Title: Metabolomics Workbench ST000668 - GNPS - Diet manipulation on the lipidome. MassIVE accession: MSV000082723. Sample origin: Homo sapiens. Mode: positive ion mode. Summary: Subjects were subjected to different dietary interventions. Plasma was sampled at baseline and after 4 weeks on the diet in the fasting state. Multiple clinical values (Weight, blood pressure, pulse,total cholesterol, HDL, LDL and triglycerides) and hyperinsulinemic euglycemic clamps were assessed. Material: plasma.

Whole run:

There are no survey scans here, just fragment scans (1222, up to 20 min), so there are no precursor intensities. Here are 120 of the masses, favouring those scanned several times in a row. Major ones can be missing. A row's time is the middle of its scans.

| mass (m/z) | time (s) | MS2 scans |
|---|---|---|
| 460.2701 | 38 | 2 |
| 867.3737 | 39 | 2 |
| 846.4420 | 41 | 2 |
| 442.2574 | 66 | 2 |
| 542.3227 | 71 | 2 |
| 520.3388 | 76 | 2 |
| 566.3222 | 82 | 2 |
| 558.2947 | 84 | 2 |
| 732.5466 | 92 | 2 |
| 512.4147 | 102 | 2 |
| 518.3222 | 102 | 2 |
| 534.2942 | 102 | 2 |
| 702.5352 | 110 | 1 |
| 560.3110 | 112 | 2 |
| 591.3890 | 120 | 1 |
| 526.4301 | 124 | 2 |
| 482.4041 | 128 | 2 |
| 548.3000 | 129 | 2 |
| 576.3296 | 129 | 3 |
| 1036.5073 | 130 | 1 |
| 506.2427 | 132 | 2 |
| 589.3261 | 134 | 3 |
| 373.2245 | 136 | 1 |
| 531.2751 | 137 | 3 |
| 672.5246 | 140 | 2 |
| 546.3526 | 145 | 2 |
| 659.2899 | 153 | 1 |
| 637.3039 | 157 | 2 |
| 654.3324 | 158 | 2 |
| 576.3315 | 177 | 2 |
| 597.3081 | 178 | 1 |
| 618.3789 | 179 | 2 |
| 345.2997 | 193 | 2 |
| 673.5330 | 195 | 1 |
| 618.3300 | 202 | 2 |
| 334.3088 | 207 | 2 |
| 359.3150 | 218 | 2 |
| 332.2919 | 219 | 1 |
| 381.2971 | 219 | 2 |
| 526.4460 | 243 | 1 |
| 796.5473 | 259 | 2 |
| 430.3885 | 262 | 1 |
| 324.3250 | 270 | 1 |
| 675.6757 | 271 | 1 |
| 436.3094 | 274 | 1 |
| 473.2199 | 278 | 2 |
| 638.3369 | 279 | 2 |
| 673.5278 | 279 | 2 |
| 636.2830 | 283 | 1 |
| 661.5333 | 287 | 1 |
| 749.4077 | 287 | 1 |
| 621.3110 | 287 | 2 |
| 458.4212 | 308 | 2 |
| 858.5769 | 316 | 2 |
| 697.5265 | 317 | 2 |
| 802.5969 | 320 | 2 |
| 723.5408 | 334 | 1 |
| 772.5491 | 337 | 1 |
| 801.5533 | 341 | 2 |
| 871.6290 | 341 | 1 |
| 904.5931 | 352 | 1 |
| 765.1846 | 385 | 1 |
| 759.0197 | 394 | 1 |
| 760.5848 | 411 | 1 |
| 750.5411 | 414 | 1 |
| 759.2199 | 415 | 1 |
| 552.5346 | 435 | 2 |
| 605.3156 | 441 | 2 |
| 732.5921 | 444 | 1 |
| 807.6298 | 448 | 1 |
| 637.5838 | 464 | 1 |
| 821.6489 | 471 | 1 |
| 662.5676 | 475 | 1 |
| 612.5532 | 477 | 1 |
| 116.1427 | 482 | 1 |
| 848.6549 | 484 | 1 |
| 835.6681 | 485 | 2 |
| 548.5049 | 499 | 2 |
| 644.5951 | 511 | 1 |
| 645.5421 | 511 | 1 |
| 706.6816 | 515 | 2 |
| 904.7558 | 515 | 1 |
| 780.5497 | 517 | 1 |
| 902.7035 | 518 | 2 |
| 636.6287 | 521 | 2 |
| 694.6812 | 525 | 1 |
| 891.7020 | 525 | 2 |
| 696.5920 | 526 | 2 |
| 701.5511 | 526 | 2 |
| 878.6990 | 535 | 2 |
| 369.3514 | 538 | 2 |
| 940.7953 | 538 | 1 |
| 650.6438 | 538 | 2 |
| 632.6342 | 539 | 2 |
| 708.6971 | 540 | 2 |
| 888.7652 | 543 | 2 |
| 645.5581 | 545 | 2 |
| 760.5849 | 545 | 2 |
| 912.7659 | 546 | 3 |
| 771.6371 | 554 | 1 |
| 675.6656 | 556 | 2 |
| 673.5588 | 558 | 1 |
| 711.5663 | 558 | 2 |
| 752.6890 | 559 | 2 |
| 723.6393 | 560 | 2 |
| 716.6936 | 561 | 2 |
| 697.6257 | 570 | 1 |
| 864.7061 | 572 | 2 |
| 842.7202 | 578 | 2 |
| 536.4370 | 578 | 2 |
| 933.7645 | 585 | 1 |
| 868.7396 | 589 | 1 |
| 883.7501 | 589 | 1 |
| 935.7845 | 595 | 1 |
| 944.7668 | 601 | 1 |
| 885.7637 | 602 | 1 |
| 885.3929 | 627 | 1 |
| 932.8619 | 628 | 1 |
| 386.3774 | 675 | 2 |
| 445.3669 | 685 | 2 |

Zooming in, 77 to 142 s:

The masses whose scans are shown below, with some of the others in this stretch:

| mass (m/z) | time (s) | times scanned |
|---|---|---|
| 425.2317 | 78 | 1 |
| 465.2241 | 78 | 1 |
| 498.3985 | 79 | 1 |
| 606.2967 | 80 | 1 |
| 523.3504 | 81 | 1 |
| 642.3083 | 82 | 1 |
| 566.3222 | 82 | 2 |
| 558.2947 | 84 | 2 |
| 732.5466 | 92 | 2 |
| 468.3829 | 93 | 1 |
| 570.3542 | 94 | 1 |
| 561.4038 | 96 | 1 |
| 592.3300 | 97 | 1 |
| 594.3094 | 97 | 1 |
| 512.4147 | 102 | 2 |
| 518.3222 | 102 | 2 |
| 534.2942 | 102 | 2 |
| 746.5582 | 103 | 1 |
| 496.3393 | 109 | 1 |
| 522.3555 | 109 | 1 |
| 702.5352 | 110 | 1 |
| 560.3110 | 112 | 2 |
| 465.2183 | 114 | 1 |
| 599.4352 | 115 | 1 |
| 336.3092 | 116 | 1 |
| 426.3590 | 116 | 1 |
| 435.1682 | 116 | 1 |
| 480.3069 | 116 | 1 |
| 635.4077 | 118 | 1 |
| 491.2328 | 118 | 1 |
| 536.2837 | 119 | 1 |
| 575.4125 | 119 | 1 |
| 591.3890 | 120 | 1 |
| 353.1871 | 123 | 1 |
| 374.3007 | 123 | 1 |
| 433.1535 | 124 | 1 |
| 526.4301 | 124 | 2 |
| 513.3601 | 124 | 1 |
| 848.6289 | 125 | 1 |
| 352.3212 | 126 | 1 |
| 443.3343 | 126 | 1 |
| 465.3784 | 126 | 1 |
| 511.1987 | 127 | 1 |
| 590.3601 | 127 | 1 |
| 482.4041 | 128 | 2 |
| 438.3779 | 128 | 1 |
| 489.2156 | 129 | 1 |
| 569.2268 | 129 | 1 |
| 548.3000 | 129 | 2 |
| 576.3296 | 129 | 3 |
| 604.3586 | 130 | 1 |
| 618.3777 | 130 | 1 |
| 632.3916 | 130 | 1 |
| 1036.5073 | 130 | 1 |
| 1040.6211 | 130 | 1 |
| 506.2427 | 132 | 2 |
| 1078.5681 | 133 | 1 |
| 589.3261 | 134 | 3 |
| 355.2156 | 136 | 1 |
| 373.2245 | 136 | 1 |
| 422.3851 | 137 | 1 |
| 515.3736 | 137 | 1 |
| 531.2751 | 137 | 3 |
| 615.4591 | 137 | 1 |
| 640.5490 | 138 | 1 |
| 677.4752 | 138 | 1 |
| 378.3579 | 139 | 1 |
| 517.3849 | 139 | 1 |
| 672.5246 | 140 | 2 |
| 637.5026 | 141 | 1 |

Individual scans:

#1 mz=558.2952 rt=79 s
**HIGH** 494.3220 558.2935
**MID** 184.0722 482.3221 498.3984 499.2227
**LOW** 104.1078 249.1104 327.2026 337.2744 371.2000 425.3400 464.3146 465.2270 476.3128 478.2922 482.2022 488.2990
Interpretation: Ion formula probably C26H50KNO7P+. This ion alone may not settle the call. (p = 0.50).
Annotated peaks:
  558.2935 C26H50KNO7P+ precursor
  499.2227 C23H41KO7P+
  337.2744 C21H37O3+
  104.1078 C5H14NO+

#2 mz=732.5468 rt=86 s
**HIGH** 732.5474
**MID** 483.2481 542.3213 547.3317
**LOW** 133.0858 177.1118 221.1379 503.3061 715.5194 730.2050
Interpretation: Ion formula probably C36H78NO13+.

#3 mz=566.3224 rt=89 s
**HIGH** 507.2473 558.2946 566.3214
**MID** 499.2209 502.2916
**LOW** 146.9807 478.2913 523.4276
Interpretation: The ion is C28H50NNaO7P+.

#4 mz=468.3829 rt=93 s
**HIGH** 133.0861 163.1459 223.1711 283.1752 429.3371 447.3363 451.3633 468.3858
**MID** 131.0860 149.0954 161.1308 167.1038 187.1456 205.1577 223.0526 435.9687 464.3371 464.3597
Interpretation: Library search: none. Formula: undetermined. Low-mass fragments fit 133.0861 C6H13O3+, 131.0860 C10H11+. Possible markers: 133.0861 (polyethylene glycol unit).

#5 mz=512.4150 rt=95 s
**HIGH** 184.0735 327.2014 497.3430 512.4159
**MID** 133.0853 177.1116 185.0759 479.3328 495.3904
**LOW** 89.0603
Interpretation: Likely formula C26H54O8 ([M+NH4]+, ion C26H58NO8+).

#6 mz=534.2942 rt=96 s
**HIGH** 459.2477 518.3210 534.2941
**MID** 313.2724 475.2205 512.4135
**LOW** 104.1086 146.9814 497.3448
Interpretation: Ion formula probably C24H50KNO7P+. A better scan would help confirm this.

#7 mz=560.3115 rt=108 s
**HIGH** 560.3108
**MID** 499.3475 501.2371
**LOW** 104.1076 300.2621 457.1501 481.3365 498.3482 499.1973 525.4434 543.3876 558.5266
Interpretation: The ion is C26H52KNO7P+. This ion alone may not settle the call.

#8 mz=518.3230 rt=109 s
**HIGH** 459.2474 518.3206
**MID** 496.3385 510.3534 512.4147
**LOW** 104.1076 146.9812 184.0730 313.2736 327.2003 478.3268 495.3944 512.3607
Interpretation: Probably LPC 16:0, C24H50NO7P, as [M+Na]+. (p = 0.73).
Annotated peaks:
  518.3206 C24H50NNaO7P+ precursor
  459.2474 C21H41NaO7P+
  313.2736 C19H37O3+
  146.9812 C2H5NaO4P+
  104.1076 C5H14NO+

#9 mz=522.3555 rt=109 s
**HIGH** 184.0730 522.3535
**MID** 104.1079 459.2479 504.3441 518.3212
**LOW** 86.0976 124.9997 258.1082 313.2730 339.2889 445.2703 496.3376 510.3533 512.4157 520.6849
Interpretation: Fragments are those of a lysophosphatidylcholine. Mass fits LPC 18:1, C26H52NO7P, as [M+H]+.
Annotated peaks:
  522.3535 C26H53NO7P+ precursor
  504.3441 C26H51NO6P+
  339.2889 C21H39O3+
  184.0730 C5H15NO4P+
  124.9997 C2H6O4P+
  104.1079 C5H14NO+

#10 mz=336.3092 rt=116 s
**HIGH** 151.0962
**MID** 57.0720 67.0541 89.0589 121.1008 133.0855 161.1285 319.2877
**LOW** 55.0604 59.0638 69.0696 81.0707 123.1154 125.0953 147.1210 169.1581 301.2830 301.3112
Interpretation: [M+NH4]+ of C18H38O4; probably Triethylene Glycol Monododecyl Ether, CCCCCCCCCCCCOCCOCCOCCO or a near isomer. (p = 0.77).
Annotated peaks:
  151.0962 C6H15O4+
  121.1008 C9H13+
  67.0541 C5H7+

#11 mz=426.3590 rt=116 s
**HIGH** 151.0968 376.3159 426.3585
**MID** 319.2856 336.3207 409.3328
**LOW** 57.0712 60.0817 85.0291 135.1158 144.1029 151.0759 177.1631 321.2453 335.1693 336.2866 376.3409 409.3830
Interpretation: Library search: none. Formula: undetermined. Precursor loses NH3 to 409.3328. Low-mass fragments fit 85.0291 C4H5O2+, 60.0817 C3H10N+.

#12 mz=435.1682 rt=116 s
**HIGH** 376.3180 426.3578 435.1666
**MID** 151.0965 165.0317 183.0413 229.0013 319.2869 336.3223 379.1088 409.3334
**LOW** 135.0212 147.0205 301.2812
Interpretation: Ion formula probably C19H33O7P2+. A better scan would help confirm this. Much of the strong signal is not assigned to this ion.

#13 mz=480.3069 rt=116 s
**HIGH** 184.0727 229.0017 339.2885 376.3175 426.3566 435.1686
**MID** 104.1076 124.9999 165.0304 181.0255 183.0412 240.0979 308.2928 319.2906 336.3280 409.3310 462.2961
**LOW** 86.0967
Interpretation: The ion is C23H47NO7P+. A better scan would help confirm this.

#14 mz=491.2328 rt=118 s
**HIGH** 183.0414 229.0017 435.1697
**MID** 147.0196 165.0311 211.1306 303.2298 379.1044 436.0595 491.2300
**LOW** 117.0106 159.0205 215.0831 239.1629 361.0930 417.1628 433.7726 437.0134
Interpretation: Ion formula probably C23H41O7P2+. (p = 0.59).
Annotated peaks:
  491.2300 C23H41O7P2+ precursor
  435.1697 C19H33O7P2+
  239.1629 C14H23O3+
  229.0017 C5H11O6P2+
  165.0311 C5H10O4P+
  147.0196 C5H8O3P+

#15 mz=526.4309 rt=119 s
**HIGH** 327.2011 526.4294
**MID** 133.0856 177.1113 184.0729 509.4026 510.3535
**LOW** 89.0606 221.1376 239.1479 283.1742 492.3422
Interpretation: Likely formula C27H56O8 ([M+NH4]+, ion C27H60NO8+). (p = 0.88). Class: Organooxygen compounds.
Annotated peaks:
  526.4294 C27H60NO8+ precursor
  509.4026 C27H57O8+
  327.2011 C14H31O8+

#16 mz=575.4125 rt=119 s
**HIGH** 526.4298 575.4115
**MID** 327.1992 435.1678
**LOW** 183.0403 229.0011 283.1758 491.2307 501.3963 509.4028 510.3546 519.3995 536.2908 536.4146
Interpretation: Ion formula probably C29H60NaO9+. This ion alone may not settle the call.

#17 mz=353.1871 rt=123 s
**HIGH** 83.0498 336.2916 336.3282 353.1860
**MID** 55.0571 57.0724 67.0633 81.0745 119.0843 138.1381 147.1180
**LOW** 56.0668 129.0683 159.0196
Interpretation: Ion formula probably C21H25N2O3+. A better scan would help confirm this.

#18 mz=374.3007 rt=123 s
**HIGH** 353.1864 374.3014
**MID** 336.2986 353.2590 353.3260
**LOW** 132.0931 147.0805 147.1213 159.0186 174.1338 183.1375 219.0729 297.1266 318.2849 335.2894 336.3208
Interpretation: Ion formula probably C22H41NNaO2+. This ion alone may not settle the call.

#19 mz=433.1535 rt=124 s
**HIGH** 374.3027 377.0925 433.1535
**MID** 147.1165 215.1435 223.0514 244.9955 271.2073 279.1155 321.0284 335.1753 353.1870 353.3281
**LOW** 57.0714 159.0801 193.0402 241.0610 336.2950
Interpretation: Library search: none. Formula: undetermined. Precursor loses C4H8 to 377.0925, HPO3 to 353.1870, H3PO4 to 335.1753. Low-mass fragments fit 147.1165 C11H15+.

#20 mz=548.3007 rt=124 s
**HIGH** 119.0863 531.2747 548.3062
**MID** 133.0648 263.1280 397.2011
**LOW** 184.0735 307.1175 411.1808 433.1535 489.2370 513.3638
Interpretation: Likely formula C33H38O6 ([M+NH4]+, ion C33H42NO6+). (p = 0.90).
Annotated peaks:
  548.3062 C33H42NO6+ precursor
  531.2747 C33H39O6+
  411.1808 C24H27O6+
  397.2011 C24H29O5+
  263.1280 C15H19O4+
  133.0648 C9H9O+
  119.0863 C9H11+

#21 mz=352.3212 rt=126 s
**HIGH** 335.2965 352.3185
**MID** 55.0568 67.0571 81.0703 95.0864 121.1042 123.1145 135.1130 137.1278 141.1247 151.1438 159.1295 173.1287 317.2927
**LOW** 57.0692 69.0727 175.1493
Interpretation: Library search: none. Formula: undetermined. Low-mass fragments fit 95.0864 C7H11+, 81.0703 C6H9+, 57.0692 C4H9+.

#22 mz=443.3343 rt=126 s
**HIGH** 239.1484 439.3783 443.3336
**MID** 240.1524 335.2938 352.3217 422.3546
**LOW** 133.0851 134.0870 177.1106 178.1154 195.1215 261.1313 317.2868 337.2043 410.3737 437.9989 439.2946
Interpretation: The ion is C23H48NaO6+. This ion alone may not settle the call.

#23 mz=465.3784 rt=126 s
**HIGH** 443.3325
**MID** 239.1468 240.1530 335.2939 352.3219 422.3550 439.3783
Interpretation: Ion formula probably C25H53O7+. This ion alone may not settle the call. Much of the strong signal is not assigned to this ion.

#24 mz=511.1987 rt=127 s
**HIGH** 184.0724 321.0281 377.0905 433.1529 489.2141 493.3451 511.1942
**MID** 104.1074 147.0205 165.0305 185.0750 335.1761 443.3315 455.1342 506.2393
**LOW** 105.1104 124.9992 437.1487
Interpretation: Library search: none. Formula: undetermined. Precursor loses C4H8 to 455.1342, C6H6 to 433.1529. Low-mass fragments fit 104.1074 C5H14NO+. Possible markers: 104.1074 (choline).

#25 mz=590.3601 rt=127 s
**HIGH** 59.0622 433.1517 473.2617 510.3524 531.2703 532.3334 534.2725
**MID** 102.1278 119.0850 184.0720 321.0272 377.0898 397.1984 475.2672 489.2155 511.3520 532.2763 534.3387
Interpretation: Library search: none. Formula: undetermined. Low-mass fragments fit 119.0850 C9H11+, 102.1278 C6H16N+.

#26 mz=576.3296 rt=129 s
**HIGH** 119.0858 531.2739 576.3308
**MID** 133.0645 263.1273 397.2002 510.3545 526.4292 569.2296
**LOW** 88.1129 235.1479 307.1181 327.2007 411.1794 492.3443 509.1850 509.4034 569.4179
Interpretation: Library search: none. Tentative formulas, best first: C28H51NO9P+, score 0.47. Precursor loses C2H7N to 531.2739. Low-mass fragments fit 119.0858 C9H11+, 88.1129 C5H14N+.

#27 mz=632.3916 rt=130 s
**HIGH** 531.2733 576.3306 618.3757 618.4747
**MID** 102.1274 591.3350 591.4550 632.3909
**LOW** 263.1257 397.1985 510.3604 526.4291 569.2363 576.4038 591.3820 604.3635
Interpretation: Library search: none. Formula: undetermined. Precursor loses C4H8 to 576.3306. Low-mass fragments fit 102.1274 C6H16N+.

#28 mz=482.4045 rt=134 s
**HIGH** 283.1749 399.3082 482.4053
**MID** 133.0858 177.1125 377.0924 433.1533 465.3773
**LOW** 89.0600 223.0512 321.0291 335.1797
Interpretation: The ion is C25H56NO7+. A better scan would help confirm this. Much of the strong signal is not assigned to this ion.

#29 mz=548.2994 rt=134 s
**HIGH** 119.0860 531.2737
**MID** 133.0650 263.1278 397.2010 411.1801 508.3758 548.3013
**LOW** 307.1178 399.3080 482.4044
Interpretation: Likely formula C33H38O6 ([M+NH4]+, ion C33H42NO6+). (p = 0.90).
Annotated peaks:
  548.3013 C33H42NO6+ precursor
  531.2737 C33H39O6+
  411.1801 C24H27O6+
  397.2010 C24H29O5+
  263.1278 C15H19O4+
  133.0650 C9H9O+
  119.0860 C9H11+

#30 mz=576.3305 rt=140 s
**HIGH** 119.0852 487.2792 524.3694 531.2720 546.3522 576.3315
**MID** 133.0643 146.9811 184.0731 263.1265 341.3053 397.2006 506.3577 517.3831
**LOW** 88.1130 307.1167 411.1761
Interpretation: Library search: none. Formula: undetermined. Precursor loses C2H7N to 531.2720. Low-mass fragments fit 119.0852 C9H11+.

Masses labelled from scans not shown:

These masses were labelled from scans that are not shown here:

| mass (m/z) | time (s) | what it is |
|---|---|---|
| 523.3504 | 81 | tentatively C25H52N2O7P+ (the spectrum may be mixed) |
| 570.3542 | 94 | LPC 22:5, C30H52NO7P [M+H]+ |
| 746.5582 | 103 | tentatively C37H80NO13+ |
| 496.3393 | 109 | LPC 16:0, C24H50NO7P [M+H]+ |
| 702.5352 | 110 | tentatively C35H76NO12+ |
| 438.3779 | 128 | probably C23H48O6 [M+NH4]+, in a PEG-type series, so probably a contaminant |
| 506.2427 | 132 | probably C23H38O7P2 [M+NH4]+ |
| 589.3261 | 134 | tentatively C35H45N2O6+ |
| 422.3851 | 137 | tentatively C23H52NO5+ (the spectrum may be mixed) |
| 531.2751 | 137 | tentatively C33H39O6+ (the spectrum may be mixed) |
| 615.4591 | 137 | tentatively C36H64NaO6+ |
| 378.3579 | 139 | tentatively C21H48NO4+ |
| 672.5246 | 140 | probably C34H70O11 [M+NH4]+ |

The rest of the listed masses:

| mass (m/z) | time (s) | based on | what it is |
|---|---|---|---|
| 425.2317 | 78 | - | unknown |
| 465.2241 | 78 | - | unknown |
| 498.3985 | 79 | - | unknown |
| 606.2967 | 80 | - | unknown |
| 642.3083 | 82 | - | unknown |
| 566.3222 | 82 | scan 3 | probably C28H50NNaO7P+ |
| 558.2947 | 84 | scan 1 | tentatively C26H50KNO7P+ |
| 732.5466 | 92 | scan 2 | tentatively C36H78NO13+ |
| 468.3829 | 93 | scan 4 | unknown |
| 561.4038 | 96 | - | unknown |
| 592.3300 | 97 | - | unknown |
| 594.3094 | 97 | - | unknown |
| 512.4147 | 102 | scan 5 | probably C26H54O8 [M+NH4]+, in a PEG-type series, so probably a contaminant |
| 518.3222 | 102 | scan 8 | likely LPC 16:0, C24H50NO7P [M+Na]+ |
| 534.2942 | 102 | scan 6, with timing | probably [M+K]+ of the molecule that gives 518.3222 (likely LPC 16:0) |
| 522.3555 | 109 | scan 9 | LPC 18:1, C26H52NO7P [M+H]+ |
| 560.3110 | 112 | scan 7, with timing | probably [M+K]+ of the molecule that gives 522.3555 (LPC 18:1) |
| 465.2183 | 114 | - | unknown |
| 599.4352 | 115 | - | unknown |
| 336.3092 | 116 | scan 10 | likely Triethylene Glycol Monododecyl Ether or an isomer, C18H38O4 [M+NH4]+, usually a lab contaminant |
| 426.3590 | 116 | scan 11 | unknown |
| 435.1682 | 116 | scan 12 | tentatively C19H33O7P2+ (the spectrum may be mixed) |
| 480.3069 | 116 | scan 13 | probably C23H47NO7P+ |
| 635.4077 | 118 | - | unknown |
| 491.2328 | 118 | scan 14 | tentatively C23H41O7P2+ |
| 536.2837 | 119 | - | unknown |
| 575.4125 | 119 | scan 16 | tentatively C29H60NaO9+ |
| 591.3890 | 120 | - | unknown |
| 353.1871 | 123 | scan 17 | tentatively C21H25N2O3+ |
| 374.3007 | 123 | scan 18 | tentatively C22H41NNaO2+ |
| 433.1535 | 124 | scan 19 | unknown |
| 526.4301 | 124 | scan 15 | probably C27H56O8 [M+NH4]+, in a PEG-type series, so probably a contaminant |
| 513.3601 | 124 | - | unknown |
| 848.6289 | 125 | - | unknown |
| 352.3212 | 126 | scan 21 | unknown |
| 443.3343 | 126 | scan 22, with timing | probably [M+Na]+ of the molecule that gives 438.3779 (C23H48O6), in a PEG-type series, so probably a contaminant |
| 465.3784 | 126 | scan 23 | tentatively C25H53O7+ (the spectrum may be mixed) |
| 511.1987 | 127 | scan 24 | unknown |
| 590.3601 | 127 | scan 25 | unknown |
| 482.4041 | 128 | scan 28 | probably C25H56NO7+ (the spectrum may be mixed), in a PEG-type series, so probably a contaminant |
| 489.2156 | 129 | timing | probably [M+H]+ of the molecule that gives 506.2427 (C23H38O7P2) |
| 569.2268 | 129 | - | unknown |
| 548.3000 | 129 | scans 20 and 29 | probably C33H38O6 [M+NH4]+ |
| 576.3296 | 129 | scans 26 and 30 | unknown |
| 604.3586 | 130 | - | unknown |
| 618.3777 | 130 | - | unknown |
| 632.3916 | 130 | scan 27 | unknown |
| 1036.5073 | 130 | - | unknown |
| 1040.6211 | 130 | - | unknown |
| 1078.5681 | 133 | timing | probably [2M+NH4]+ of the molecule that gives 548.3000 (C33H38O6) |
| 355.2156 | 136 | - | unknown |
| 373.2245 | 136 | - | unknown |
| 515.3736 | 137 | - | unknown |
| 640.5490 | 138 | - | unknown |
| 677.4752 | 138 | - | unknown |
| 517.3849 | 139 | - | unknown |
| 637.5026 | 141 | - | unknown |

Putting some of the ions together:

- At 102 s, 2 masses probably come from one molecule, likely LPC 16:0 (C24H50NO7P): 518.3222 [M+Na]+ and 534.2942 [M+K]+.
- At 109 s, 2 masses probably come from one molecule, LPC 18:1 (C26H52NO7P): 522.3555 [M+H]+ and 560.3110 [M+K]+.
- At 128 s, 2 masses probably come from one molecule, C23H48O6, in a PEG-type series, so probably a contaminant: 438.3779 [M+NH4]+ and 443.3343 [M+Na]+.
- At 129 s, 2 masses probably come from one molecule, C33H38O6: 548.3000 [M+NH4]+ and 1078.5681 [2M+NH4]+.
- At 132 s, 2 masses probably come from one molecule, C23H38O7P2: 506.2427 [M+NH4]+ and 489.2156 [M+H]+.